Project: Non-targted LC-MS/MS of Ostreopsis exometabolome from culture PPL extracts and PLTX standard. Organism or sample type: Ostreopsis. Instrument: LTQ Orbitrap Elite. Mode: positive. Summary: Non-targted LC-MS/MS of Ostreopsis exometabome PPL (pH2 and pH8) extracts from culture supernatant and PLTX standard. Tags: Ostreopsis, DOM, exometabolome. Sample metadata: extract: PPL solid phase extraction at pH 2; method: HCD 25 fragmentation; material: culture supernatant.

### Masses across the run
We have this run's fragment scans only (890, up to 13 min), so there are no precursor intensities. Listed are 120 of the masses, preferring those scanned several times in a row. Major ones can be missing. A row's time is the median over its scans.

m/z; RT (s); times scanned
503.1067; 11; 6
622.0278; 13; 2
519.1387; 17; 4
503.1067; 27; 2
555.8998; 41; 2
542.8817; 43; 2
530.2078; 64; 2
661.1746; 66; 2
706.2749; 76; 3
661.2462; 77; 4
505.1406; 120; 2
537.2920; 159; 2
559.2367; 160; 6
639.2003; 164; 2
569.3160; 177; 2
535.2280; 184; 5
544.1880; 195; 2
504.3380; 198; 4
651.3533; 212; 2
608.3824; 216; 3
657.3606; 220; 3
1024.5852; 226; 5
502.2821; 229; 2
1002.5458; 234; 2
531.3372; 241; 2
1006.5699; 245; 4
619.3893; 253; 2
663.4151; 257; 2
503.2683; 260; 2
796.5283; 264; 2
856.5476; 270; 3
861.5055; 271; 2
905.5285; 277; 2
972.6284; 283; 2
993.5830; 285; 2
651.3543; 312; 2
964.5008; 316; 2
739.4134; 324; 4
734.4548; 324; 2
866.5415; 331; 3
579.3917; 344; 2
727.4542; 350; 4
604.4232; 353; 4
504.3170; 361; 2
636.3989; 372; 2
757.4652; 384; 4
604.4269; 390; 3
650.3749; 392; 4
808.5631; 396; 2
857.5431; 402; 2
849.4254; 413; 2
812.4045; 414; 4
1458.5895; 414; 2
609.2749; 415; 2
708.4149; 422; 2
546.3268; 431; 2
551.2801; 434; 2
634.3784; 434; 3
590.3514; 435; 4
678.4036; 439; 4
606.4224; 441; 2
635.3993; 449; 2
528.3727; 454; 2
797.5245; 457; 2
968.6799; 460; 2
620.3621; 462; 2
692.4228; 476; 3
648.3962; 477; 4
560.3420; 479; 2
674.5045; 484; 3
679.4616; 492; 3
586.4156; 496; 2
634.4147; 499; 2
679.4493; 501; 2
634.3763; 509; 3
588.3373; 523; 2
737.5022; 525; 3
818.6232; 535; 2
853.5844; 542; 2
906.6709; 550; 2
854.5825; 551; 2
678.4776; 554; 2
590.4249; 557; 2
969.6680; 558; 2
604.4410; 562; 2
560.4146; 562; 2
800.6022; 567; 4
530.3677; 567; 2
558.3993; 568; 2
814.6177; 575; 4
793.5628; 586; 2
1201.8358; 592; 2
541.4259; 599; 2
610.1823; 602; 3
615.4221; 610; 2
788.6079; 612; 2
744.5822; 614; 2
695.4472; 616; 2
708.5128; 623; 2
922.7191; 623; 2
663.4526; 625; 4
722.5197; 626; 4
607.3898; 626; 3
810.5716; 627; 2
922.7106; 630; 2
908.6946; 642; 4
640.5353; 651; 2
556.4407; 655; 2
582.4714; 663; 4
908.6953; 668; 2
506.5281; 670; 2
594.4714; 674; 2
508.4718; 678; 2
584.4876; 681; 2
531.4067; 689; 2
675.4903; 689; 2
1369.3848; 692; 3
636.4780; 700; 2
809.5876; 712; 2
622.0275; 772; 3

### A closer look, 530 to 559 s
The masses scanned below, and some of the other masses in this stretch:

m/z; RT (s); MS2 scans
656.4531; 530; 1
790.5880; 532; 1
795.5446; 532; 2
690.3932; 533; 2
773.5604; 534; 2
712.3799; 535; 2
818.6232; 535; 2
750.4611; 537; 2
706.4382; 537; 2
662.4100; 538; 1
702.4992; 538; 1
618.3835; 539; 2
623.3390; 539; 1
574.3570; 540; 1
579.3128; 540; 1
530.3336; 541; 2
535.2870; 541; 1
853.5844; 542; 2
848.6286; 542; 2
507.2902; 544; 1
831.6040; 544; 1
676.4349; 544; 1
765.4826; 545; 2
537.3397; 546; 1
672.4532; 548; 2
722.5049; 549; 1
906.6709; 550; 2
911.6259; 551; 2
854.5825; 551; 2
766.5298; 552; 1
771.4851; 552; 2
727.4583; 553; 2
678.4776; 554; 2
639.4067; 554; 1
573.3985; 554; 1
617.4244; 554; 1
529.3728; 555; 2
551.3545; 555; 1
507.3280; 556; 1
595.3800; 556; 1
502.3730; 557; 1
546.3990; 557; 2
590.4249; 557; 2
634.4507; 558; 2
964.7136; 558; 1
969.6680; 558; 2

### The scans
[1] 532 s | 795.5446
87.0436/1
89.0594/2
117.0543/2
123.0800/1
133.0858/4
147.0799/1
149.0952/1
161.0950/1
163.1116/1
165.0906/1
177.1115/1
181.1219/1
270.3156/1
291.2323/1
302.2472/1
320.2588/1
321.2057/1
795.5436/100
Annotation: Tentatively CC(O)COC(C)COC(C)COC(C)COC(C)COC(C)COC(C)COC(C)COC(C)COC(C)COC(C)COC(C)COC(C)CO (C39H80O14, [M+Na]+). Class: Organooxygen compounds. This ion alone may not settle the call.
Fragment ions: 87.0436: C4H7O2+; 89.0594: C4H9O2+; 117.0543: C5H9O3+; 123.0800: C8H11O+; 147.0799: C10H11O+; 149.0952: C10H13O+; 161.0950: C11H13O+; 163.1116: C11H15O+; 165.0906: C10H13O2+; 177.1115: C8H17O4+; 181.1219: C11H17O2+; 291.2323: C19H31O2+; 321.2057: C19H29O4+; 795.5436: C39H80NaO14+ precursor

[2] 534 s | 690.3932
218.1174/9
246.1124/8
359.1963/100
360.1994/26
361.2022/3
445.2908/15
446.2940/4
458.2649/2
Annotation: Tentative composition C36H56N3O10+. This ion alone may not settle the call.
Fragment ions: 218.1174: C13H16NO2+; 246.1124: C14H16NO3+; 359.1963: C20H27N2O4+; 445.2908: C22H41N2O7+

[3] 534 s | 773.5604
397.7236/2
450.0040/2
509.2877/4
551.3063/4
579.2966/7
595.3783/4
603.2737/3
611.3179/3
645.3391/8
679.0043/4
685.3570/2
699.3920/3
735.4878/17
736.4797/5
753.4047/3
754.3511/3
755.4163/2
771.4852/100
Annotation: Comes out with scan 1, and the two masses fit one molecule, C39H80O14, as [M+Na]+ there and [M+H]+ here. So this ion is probably C39H81O14+.

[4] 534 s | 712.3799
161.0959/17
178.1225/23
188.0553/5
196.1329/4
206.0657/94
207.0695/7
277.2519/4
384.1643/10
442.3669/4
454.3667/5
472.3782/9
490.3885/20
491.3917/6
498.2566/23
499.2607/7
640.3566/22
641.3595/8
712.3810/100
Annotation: C36H55N3NaO10+; most likely C36H55N3O10 as [M+Na]+. No structure assigned. This scan alone may not settle the call.
Fragment ions: 161.0959: C11H13O+; 178.1225: C11H16NO+; 188.0553: C7H10NO5+; 196.1329: C11H18NO2+; 206.0657: C7H12NO6+; 277.2519: C19H33O+; 384.1643: C18H26NO8+; 472.3782: C30H50NO3+; 490.3885: C30H52NO4+; 712.3810: C36H55N3NaO10+ precursor

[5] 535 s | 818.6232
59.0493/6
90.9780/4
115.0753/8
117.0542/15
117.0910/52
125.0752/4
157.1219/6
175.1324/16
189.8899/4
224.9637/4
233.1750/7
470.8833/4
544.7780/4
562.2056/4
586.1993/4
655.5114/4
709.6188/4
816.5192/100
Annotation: Fragments with one fitting formula: 117.0910 C6H13O2+, 117.0542 C5H9O3+, 115.0753 C6H11O2+, 59.0493 C3H7O+. Formula: undetermined. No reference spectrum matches.

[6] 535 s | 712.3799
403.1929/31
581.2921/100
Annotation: C36H55N3NaO10+; most likely C36H55N3O10 as [M+Na]+. No structure assigned. This scan alone may not settle the call.
Fragment ions: 403.1929: C17H32NaO9+

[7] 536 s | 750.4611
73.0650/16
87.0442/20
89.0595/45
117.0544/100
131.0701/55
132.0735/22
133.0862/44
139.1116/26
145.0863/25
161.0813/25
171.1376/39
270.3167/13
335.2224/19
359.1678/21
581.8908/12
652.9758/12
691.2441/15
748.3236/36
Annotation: Fragments with one fitting formula: 145.0863 C7H13O3+, 139.1116 C9H15O+, 131.0701 C6H11O3+, 117.0544 C5H9O3+, 89.0595 C4H9O2+, 87.0442 C4H7O2+, 73.0650 C4H9O+. Possible markers: 89.0595 (polyethylene glycol unit). Ranked ion formulas (unconfirmed): C37H68NO14+ 0.15. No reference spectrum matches.

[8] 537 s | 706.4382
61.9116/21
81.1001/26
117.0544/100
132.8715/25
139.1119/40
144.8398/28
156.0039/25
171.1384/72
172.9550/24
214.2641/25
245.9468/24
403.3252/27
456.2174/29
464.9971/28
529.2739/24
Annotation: Fragments with one fitting formula: 171.1384 C10H19O2+, 139.1119 C9H15O+, 117.0544 C5H9O3+. Formula: undetermined. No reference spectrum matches.

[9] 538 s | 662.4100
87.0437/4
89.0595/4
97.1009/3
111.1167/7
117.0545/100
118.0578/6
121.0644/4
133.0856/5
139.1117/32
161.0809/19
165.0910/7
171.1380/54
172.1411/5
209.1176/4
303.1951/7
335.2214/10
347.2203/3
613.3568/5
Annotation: C33H60NO12+; most likely C33H56O12 as [M+NH4]+. No structure assigned.
Fragment ions: 87.0437: C4H7O2+; 89.0595: C4H9O2+; 111.1167: C8H15+; 117.0545: C5H9O3+; 139.1117: C9H15O+; 161.0809: C7H13O4+; 165.0910: C10H13O2+; 171.1380: C10H19O2+; 303.1951: C19H27O3+; 335.2214: C20H31O4+; 613.3568: C32H53O11+

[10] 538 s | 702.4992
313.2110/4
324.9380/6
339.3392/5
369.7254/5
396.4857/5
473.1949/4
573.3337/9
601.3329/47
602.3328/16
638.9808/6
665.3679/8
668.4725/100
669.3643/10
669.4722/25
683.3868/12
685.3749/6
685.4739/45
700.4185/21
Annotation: [M+NH4]+ of C34H68O13; a weak lead is CCCCCCCCCCCC(=O)OCCOCCOCCOCCOCCOCCOCCOCCOCCOCCOCCO or something close to it. This scan alone may not settle the call.
Fragment ions: 685.4739: C34H69O13+ (loss of NH3)

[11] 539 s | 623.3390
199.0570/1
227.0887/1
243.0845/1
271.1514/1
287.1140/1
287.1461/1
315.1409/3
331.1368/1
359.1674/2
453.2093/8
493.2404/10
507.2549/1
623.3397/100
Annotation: C31H52NaO11+; most likely C31H52O11 as [M+Na]+. No structure assigned. This ion alone may not settle the call.
Fragment ions: 199.0570: C7H12NaO5+; 227.0887: C9H16NaO5+; 243.0845: C9H16NaO6+; 271.1514: C12H24NaO5+; 287.1461: C12H24NaO6+; 315.1409: C13H24NaO7+; 359.1674: C15H28NaO8+; 493.2404: C24H38NaO9+; 507.2549: C25H40NaO9+; 623.3397: C31H52NaO11+ precursor

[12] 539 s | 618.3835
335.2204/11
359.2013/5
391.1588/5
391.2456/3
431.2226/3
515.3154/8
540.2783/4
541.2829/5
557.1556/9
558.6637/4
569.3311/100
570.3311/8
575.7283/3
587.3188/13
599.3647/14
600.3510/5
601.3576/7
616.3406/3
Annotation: Comes out with scan 11, and together they fit one molecule, C31H52O11, as [M+Na]+ there and [M+NH4]+ here. So this ion is probably C31H56NO11+.
Fragment ions: 335.2204: C20H31O4+; 391.1588: C17H27O10+; 569.3311: C30H49O10+; 599.3647: C31H53NO10+•; 601.3576: C31H53O11+ (loss of NH3)

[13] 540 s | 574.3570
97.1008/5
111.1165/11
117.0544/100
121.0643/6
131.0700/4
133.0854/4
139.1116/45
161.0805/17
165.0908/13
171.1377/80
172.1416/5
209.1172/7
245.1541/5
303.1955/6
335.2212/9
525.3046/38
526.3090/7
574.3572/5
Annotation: C29H52NO10+; most likely C29H48O10 as [M+NH4]+. No structure assigned.
Fragment ions: 97.1008: C7H13+; 111.1165: C8H15+; 117.0544: C5H9O3+; 121.0643: C8H9O+; 131.0700: C6H11O3+; 139.1116: C9H15O+; 161.0805: C7H13O4+; 165.0908: C10H13O2+; 171.1377: C10H19O2+; 209.1172: C12H17O3+; 245.1541: C16H21O2+; 303.1955: C19H27O3+; 335.2212: C20H31O4+; 525.3046: C28H45O9+; 574.3572: C29H52NO10+ precursor

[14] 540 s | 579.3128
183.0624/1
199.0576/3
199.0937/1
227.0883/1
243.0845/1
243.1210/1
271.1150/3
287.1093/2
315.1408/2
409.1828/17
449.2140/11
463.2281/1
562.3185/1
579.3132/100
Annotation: Appears at about the same time as scan 13, and the two masses fit one molecule, C29H48O10, as [M+NH4]+ there and [M+Na]+ here. That would make the ion C29H48NaO10+.
Fragment ions: 183.0624: C7H12NaO4+; 199.0576: C7H12NaO5+; 199.0937: C8H16NaO4+; 227.0883: C9H16NaO5+; 243.0845: C9H16NaO6+; 271.1150: C11H20NaO6+; 287.1093: C11H20NaO7+; 315.1408: C13H24NaO7+; 409.1828: C19H30NaO8+; 449.2140: C22H34NaO8+; 463.2281: C23H36NaO8+; 579.3132: C29H48NaO10+ precursor

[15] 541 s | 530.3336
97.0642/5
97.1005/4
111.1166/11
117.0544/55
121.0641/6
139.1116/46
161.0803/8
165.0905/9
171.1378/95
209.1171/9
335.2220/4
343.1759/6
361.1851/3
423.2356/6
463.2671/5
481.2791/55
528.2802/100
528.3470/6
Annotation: C27H48NO9+; most likely C27H44O9 as [M+NH4]+. No structure assigned.
Fragment ions: 97.0642: C6H9O+; 111.1166: C8H15+; 117.0544: C5H9O3+; 121.0641: C8H9O+; 139.1116: C9H15O+; 161.0803: C7H13O4+; 165.0905: C10H13O2+; 171.1378: C10H19O2+; 209.1171: C12H17O3+; 335.2220: C20H31O4+; 343.1759: C17H27O7+; 463.2671: C26H39O7+; 481.2791: C26H41O8+

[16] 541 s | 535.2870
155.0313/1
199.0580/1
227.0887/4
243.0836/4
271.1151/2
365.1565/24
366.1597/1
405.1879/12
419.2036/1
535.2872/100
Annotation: Elutes with scan 15, and the two masses fit one molecule, C27H44O9, as [M+NH4]+ there and [M+Na]+ here. So this ion is probably C27H44NaO9+.
Chance of each structure for C27H44O9 [M+Na]+: COC(=O)CCCCCCCCOC(=O)C=C(C)CC1OCC(CC2OC2C(C)C(C)=O)C(O)C1O (in silico): 11%; none of these: 89%
Fragment ions: 155.0313: C5H8NaO4+; 227.0887: C9H16NaO5+; 243.0836: C9H16NaO6+; 271.1151: C11H20NaO6+; 365.1565: C17H26NaO7+; 405.1879: C20H30NaO7+; 419.2036: C21H32NaO7+; 535.2872: C27H44NaO9+ precursor

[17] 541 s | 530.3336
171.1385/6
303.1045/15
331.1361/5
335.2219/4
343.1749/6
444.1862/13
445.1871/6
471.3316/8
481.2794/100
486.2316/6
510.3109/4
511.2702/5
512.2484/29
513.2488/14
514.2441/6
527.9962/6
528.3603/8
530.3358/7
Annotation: C27H48NO9+; most likely C27H44O9 as [M+NH4]+. No structure assigned. This scan alone may not settle the call.
Fragment ions: 171.1385: C10H19O2+; 343.1749: C17H27O7+; 471.3316: C26H47O7+ (loss of CHNO2); 481.2794: C26H41O8+; 530.3358: C27H48NO9+ precursor

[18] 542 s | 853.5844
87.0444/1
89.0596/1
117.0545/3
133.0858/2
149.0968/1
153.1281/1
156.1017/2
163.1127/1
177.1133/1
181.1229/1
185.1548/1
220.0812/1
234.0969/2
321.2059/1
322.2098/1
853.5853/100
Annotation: [M+Na]+ of C42H86O15, probably CC(O)COC(C)COC(C)COC(C)COC(C)COC(C)COC(C)COC(C)COC(C)COC(C)COC(C)COC(C)COC(C)COC(C)CO. Class: Organooxygen compounds. This ion alone may not settle the call.
Fragment ions: 87.0444: C4H7O2+; 89.0596: C4H9O2+ (piece *COC(C)CO); 117.0545: C5H9O3+; 149.0968: C10H13O+; 153.1281: C10H17O+; 181.1229: C11H17O2+; 321.2059: C19H29O4+; 853.5853: C42H86NaO15+ precursor

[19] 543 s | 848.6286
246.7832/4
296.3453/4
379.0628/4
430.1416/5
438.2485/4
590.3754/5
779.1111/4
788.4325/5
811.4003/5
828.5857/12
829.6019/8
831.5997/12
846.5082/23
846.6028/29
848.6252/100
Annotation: Elutes with scan 18, and the two masses fit one molecule, C42H86O15, as [M+Na]+ there and [M+NH4]+ here. So this ion is probably C42H90NO15+.

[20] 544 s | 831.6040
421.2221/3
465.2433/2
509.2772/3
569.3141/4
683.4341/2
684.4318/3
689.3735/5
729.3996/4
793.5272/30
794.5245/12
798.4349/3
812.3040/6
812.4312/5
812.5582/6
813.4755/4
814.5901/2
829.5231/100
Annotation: Comes out with scan 18, and the two masses fit one molecule, C42H86O15, as [M+Na]+ there and [M+H]+ here. So this ion is probably C42H87O15+.

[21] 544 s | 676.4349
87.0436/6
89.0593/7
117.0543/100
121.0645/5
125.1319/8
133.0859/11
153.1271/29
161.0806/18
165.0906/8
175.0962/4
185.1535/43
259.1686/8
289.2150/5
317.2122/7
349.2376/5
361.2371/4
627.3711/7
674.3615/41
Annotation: Fragments with one fitting formula: 153.1271 C10H17O+, 125.1319 C9H17+, 117.0543 C5H9O3+, 89.0593 C4H9O2+, 87.0436 C4H7O2+. Formula: undetermined. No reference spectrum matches.

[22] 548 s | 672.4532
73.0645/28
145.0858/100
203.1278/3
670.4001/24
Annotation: C32H66NO13+; most likely C32H62O13 as [M+NH4]+. No structure assigned.
Fragment ions: 73.0645: C4H9O+; 145.0858: C7H13O3+

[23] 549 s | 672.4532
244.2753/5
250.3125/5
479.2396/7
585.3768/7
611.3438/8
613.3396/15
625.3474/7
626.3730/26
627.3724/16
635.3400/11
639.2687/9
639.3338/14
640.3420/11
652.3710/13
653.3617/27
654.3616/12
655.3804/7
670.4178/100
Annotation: Tentative composition C32H66NO13+. This scan alone may not settle the call. Some main peaks are unassigned, so the spectrum may be mixed.

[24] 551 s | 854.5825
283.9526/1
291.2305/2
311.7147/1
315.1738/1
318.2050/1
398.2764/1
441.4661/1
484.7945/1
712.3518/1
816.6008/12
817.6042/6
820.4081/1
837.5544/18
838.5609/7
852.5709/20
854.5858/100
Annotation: Tentative composition C43H84NO15+. This scan alone may not settle the call.

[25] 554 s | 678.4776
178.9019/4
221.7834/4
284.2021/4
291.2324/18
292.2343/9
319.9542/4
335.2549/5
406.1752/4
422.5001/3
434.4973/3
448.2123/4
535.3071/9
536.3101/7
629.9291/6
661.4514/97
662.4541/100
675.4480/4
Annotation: Ion formula C35H68NO11+; adduct and structure open. This scan alone may not settle the call.
Fragment ions: 291.2324: C19H31O2+; 661.4514: C35H65O11+ (loss of NH3)

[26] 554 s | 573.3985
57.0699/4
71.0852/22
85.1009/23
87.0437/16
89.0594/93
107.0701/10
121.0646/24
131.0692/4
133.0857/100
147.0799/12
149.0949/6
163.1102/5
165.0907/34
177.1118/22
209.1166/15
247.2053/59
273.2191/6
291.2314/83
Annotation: Ion formula C31H57O9+; adduct and structure open. Class: Phenol ethers.
Fragment ions: 71.0852: C5H11+; 85.1009: C6H13+; 87.0437: C4H7O2+; 107.0701: C4H11O3+; 121.0646: C8H9O+; 131.0692: C6H11O3+; 147.0799: C10H11O+; 149.0949: C10H13O+; 165.0907: C10H13O2+; 209.1166: C12H17O3+; 247.2053: C17H27O+; 291.2314: C19H31O2+

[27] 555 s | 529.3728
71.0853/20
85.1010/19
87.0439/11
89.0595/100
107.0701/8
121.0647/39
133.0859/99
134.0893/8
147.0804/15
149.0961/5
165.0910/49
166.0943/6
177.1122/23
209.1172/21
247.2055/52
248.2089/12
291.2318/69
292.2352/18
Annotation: C29H53O8+; most likely C29H52O8 as [M+H]+. No structure assigned.
Chance of each structure for C29H52O8 [M+H]+: CCCCCCCCCc1ccc(OCCOCCOCCOCCOCCOCCOCCO)cc1: 22%; CCCCCCC(C)(C)c1ccc(OCCOCCOCCOCCOCCOCCOCCO)cc1: 15%; none of these: 63%
Fragment ions: 71.0853: C5H11+; 85.1010: C6H13+; 87.0439: C4H7O2+; 107.0701: C4H11O3+; 121.0647: C8H9O+; 147.0804: C10H11O+; 149.0961: C10H13O+; 165.0910: C10H13O2+; 209.1172: C12H17O3+; 247.2055: C17H27O+; 291.2318: C19H31O2+

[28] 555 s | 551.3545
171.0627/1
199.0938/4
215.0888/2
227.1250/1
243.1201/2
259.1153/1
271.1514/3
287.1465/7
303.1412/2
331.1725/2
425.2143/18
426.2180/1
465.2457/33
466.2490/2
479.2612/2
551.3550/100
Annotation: Elutes with scan 27, and the two masses fit one molecule, C29H52O8, as [M+H]+ there and [M+Na]+ here. That would make the ion C29H52NaO8+.
Fragment ions: 199.0938: C8H16NaO4+; 215.0888: C8H16NaO5+; 243.1201: C10H20NaO5+; 271.1514: C12H24NaO5+; 287.1465: C12H24NaO6+; 303.1412: C12H24NaO7+; 331.1725: C14H28NaO7+; 425.2143: C20H34NaO8+; 465.2457: C23H38NaO8+ (loss of C6H14); 479.2612: C24H40NaO8+ (loss of C5H12); 551.3550: C29H52NaO8+ precursor

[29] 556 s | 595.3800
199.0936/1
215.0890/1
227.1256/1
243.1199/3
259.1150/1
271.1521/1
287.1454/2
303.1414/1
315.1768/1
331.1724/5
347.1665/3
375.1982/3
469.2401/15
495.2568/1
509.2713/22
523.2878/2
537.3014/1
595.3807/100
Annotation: C31H56NaO9+; most likely C31H56O9 as [M+Na]+. No structure assigned. Class: Benzene and substituted derivatives.
Chance of each structure for C31H56O9 [M+Na]+: CCCCCCC(C)(C)c1ccc(OCCOCCOCCOCCOCCOCCOCCOCCO)cc1: 24%; CCC(C)(C)CC(C)(C)c1ccc(OCCOCCOCCOCCOCCOCCOCCOCCO)cc1 (in silico): 4%; CCC(C)CCC(CC)c1ccc(OCCOCCOCCOCCOCCOCCOCCOCCO)cc1: 3%; none of these: 69%
Fragment ions: 199.0936: C8H16NaO4+; 215.0890: C8H16NaO5+; 243.1199: C10H20NaO5+; 259.1150: C10H20NaO6+; 271.1521: C12H24NaO5+; 287.1454: C12H24NaO6+; 303.1414: C12H24NaO7+; 315.1768: C14H28NaO6+; 331.1724: C14H28NaO7+; 347.1665: C14H28NaO8+; 375.1982: C16H32NaO8+; 469.2401: C22H38NaO9+; 509.2713: C25H42NaO9+ (loss of C6H14); 523.2878: C26H44NaO9+ (loss of C5H12); 595.3807: C31H56NaO9+ precursor

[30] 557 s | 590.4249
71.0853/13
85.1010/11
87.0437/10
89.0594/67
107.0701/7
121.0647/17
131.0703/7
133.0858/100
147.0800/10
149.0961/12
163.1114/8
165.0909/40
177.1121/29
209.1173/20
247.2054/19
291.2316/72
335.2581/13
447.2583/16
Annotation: Comes out with scan 29, and the two masses fit one molecule, C31H56O9, as [M+Na]+ there and [M+NH4]+ here. [M+NH4]+ of C31H56O9; a weak lead is CCCCCCCCCc1ccc(OCCOCCOCCOCCOCCOCCOCCOCCO)cc1 or something close to it. Class: Phenol ethers.
Chance of each structure for C31H56O9 [M+NH4]+: CCCCCCCCCc1ccc(OCCOCCOCCOCCOCCOCCOCCOCCO)cc1: 30%; CCCCCCC(C)(C)c1ccc(OCCOCCOCCOCCOCCOCCOCCOCCO)cc1: 20%; none of these: 50%
Fragment ions: 71.0853: C5H11+; 85.1010: C6H13+; 87.0437: C4H7O2+; 107.0701: C4H11O3+; 121.0647: C8H9O+; 131.0703: C6H11O3+; 147.0800: C10H11O+; 149.0961: C10H13O+; 163.1114: C11H15O+; 165.0909: C10H13O2+; 209.1173: C12H17O3+; 247.2054: C17H27O+; 291.2316: C19H31O2+; 447.2583: C22H39O9+

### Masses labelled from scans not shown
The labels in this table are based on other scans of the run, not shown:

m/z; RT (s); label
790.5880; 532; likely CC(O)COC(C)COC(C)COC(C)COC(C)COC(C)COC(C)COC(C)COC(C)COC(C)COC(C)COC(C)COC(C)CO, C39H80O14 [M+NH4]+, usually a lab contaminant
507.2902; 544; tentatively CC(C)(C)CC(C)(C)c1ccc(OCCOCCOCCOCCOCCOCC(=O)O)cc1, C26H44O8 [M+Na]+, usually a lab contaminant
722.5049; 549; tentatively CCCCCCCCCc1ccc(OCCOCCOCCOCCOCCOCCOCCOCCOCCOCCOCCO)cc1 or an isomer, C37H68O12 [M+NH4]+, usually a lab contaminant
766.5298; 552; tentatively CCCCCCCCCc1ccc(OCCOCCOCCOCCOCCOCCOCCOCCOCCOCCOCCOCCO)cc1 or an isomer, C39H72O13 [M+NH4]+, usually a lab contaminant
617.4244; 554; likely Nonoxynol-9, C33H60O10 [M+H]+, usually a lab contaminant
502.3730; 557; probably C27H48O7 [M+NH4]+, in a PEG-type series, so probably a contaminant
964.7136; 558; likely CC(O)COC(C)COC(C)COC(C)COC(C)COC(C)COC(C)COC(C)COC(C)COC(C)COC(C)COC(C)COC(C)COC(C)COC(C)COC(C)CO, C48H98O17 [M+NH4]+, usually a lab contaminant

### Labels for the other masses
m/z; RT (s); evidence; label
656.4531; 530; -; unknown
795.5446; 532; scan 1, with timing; probably [M+Na]+ of the molecule that gives 790.5880 (C39H80O14), usually a lab contaminant
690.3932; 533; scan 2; tentatively C36H56N3O10+
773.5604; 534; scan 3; tentatively C39H81O14+ (the spectrum may be mixed)
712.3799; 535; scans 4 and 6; probably C36H55N3O10 [M+Na]+
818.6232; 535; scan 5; unknown
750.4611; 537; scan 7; unknown
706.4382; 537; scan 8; unknown
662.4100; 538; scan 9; probably C33H56O12 [M+NH4]+
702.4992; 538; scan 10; tentatively CCCCCCCCCCCC(=O)OCCOCCOCCOCCOCCOCCOCCOCCOCCOCCOCCO or an isomer, C34H68O13 [M+NH4]+, usually a lab contaminant
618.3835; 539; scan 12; probably C31H52O11 [M+NH4]+
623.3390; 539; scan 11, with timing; probably [M+Na]+ of the molecule that gives 618.3835 (C31H52O11)
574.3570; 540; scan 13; probably C29H48O10 [M+NH4]+
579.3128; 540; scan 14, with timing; probably [M+Na]+ of the molecule that gives 574.3570 (C29H48O10)
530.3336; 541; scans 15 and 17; probably C27H44O9 [M+NH4]+
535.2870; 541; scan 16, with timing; probably [M+Na]+ of the molecule that gives 530.3336 (C27H44O9)
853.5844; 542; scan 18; likely CC(O)COC(C)COC(C)COC(C)COC(C)COC(C)COC(C)COC(C)COC(C)COC(C)COC(C)COC(C)COC(C)COC(C)CO, C42H86O15 [M+Na]+, usually a lab contaminant
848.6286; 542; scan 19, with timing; probably [M+NH4]+ of the molecule that gives 853.5844 (C42H86O15), usually a lab contaminant
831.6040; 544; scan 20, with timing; probably [M+H]+ of the molecule that gives 853.5844 (C42H86O15), usually a lab contaminant
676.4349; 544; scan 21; unknown
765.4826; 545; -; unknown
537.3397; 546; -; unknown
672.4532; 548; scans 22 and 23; probably C32H62O13 [M+NH4]+
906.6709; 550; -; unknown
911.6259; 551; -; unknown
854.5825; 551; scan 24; tentatively C43H84NO15+
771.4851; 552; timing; probably [M+Na]+ of the molecule that gives 766.5298 (C39H72O13), usually a lab contaminant
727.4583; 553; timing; probably [M+Na]+ of the molecule that gives 722.5049 (C37H68O12), usually a lab contaminant
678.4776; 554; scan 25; probably C35H68NO11+, in a PEG-type series, so probably a contaminant
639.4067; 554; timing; probably [M+Na]+ of the molecule that gives 617.4244 (likely Nonoxynol-9), usually a lab contaminant
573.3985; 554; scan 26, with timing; probably [M+H]+ of the molecule that gives 590.4249 (tentatively CCCCCCCCCc1ccc(OCCOCCOCCOCCOCCOCCOCCOCCO)cc1 or an isomer), usually a lab contaminant
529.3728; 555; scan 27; probably C29H52O8 [M+H]+
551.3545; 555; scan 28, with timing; probably [M+Na]+ of the molecule that gives 529.3728 (C29H52O8)
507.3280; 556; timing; probably [M+Na]+ of the molecule that gives 502.3730 (C27H48O7), in a PEG-type series, so probably a contaminant
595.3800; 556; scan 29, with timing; probably [M+Na]+ of the molecule that gives 590.4249 (tentatively CCCCCCCCCc1ccc(OCCOCCOCCOCCOCCOCCOCCOCCO)cc1 or an isomer), usually a lab contaminant
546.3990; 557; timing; probably [M+NH4]+ of the molecule that gives 529.3728 (C29H52O8)
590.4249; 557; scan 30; tentatively CCCCCCCCCc1ccc(OCCOCCOCCOCCOCCOCCOCCOCCO)cc1 or an isomer, C31H56O9 [M+NH4]+, usually a lab contaminant
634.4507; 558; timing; probably [M+NH4]+ of the molecule that gives 617.4244 (likely Nonoxynol-9), usually a lab contaminant
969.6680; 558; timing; probably [M+Na]+ of the molecule that gives 964.7136 (C48H98O17), usually a lab contaminant

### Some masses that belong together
- At 532 s, 2 masses probably come from one molecule, likely CC(O)COC(C)COC(C)COC(C)COC(C)COC(C)COC(C)COC(C)COC(C)COC(C)COC(C)COC(C)COC(C)CO (C39H80O14), usually a lab contaminant: 790.5880 [M+NH4]+ and 795.5446 [M+Na]+.
- At 539 s, 2 masses probably come from one molecule, C31H52O11: 618.3835 [M+NH4]+ and 623.3390 [M+Na]+.
- At 540 s, 2 masses probably come from one molecule, C29H48O10: 574.3570 [M+NH4]+ and 579.3128 [M+Na]+.
- At 541 s, 2 masses probably come from one molecule, C27H44O9: 530.3336 [M+NH4]+ and 535.2870 [M+Na]+.
- At 542 s, 3 masses probably come from one molecule, likely CC(O)COC(C)COC(C)COC(C)COC(C)COC(C)COC(C)COC(C)COC(C)COC(C)COC(C)COC(C)COC(C)COC(C)CO (C42H86O15), usually a lab contaminant: 853.5844 [M+Na]+, 831.6040 [M+H]+ and 848.6286 [M+NH4]+.
- At 549 s, 2 masses probably come from one molecule, tentatively CCCCCCCCCc1ccc(OCCOCCOCCOCCOCCOCCOCCOCCOCCOCCOCCO)cc1 or an isomer (C37H68O12), usually a lab contaminant: 722.5049 [M+NH4]+ and 727.4583 [M+Na]+.
- At 552 s, 2 masses probably come from one molecule, tentatively CCCCCCCCCc1ccc(OCCOCCOCCOCCOCCOCCOCCOCCOCCOCCOCCOCCO)cc1 or an isomer (C39H72O13), usually a lab contaminant: 766.5298 [M+NH4]+ and 771.4851 [M+Na]+.
- At 554 s, 3 masses probably come from one molecule, likely Nonoxynol-9 (C33H60O10), usually a lab contaminant: 617.4244 [M+H]+, 639.4067 [M+Na]+ and 634.4507 [M+NH4]+.
- At 555 s, 3 masses probably come from one molecule, C29H52O8: 529.3728 [M+H]+, 551.3545 [M+Na]+ and 546.3990 [M+NH4]+.
- At 557 s, 2 masses probably come from one molecule, C27H48O7, in a PEG-type series, so probably a contaminant: 502.3730 [M+NH4]+ and 507.3280 [M+Na]+.
- At 557 s, 3 masses probably come from one molecule, tentatively CCCCCCCCCc1ccc(OCCOCCOCCOCCOCCOCCOCCOCCO)cc1 or an isomer (C31H56O9), usually a lab contaminant: 590.4249 [M+NH4]+, 573.3985 [M+H]+ and 595.3800 [M+Na]+.
- At 558 s, 2 masses probably come from one molecule, likely CC(O)COC(C)COC(C)COC(C)COC(C)COC(C)COC(C)COC(C)COC(C)COC(C)COC(C)COC(C)COC(C)COC(C)COC(C)COC(C)CO (C48H98O17), usually a lab contaminant: 964.7136 [M+NH4]+ and 969.6680 [M+Na]+.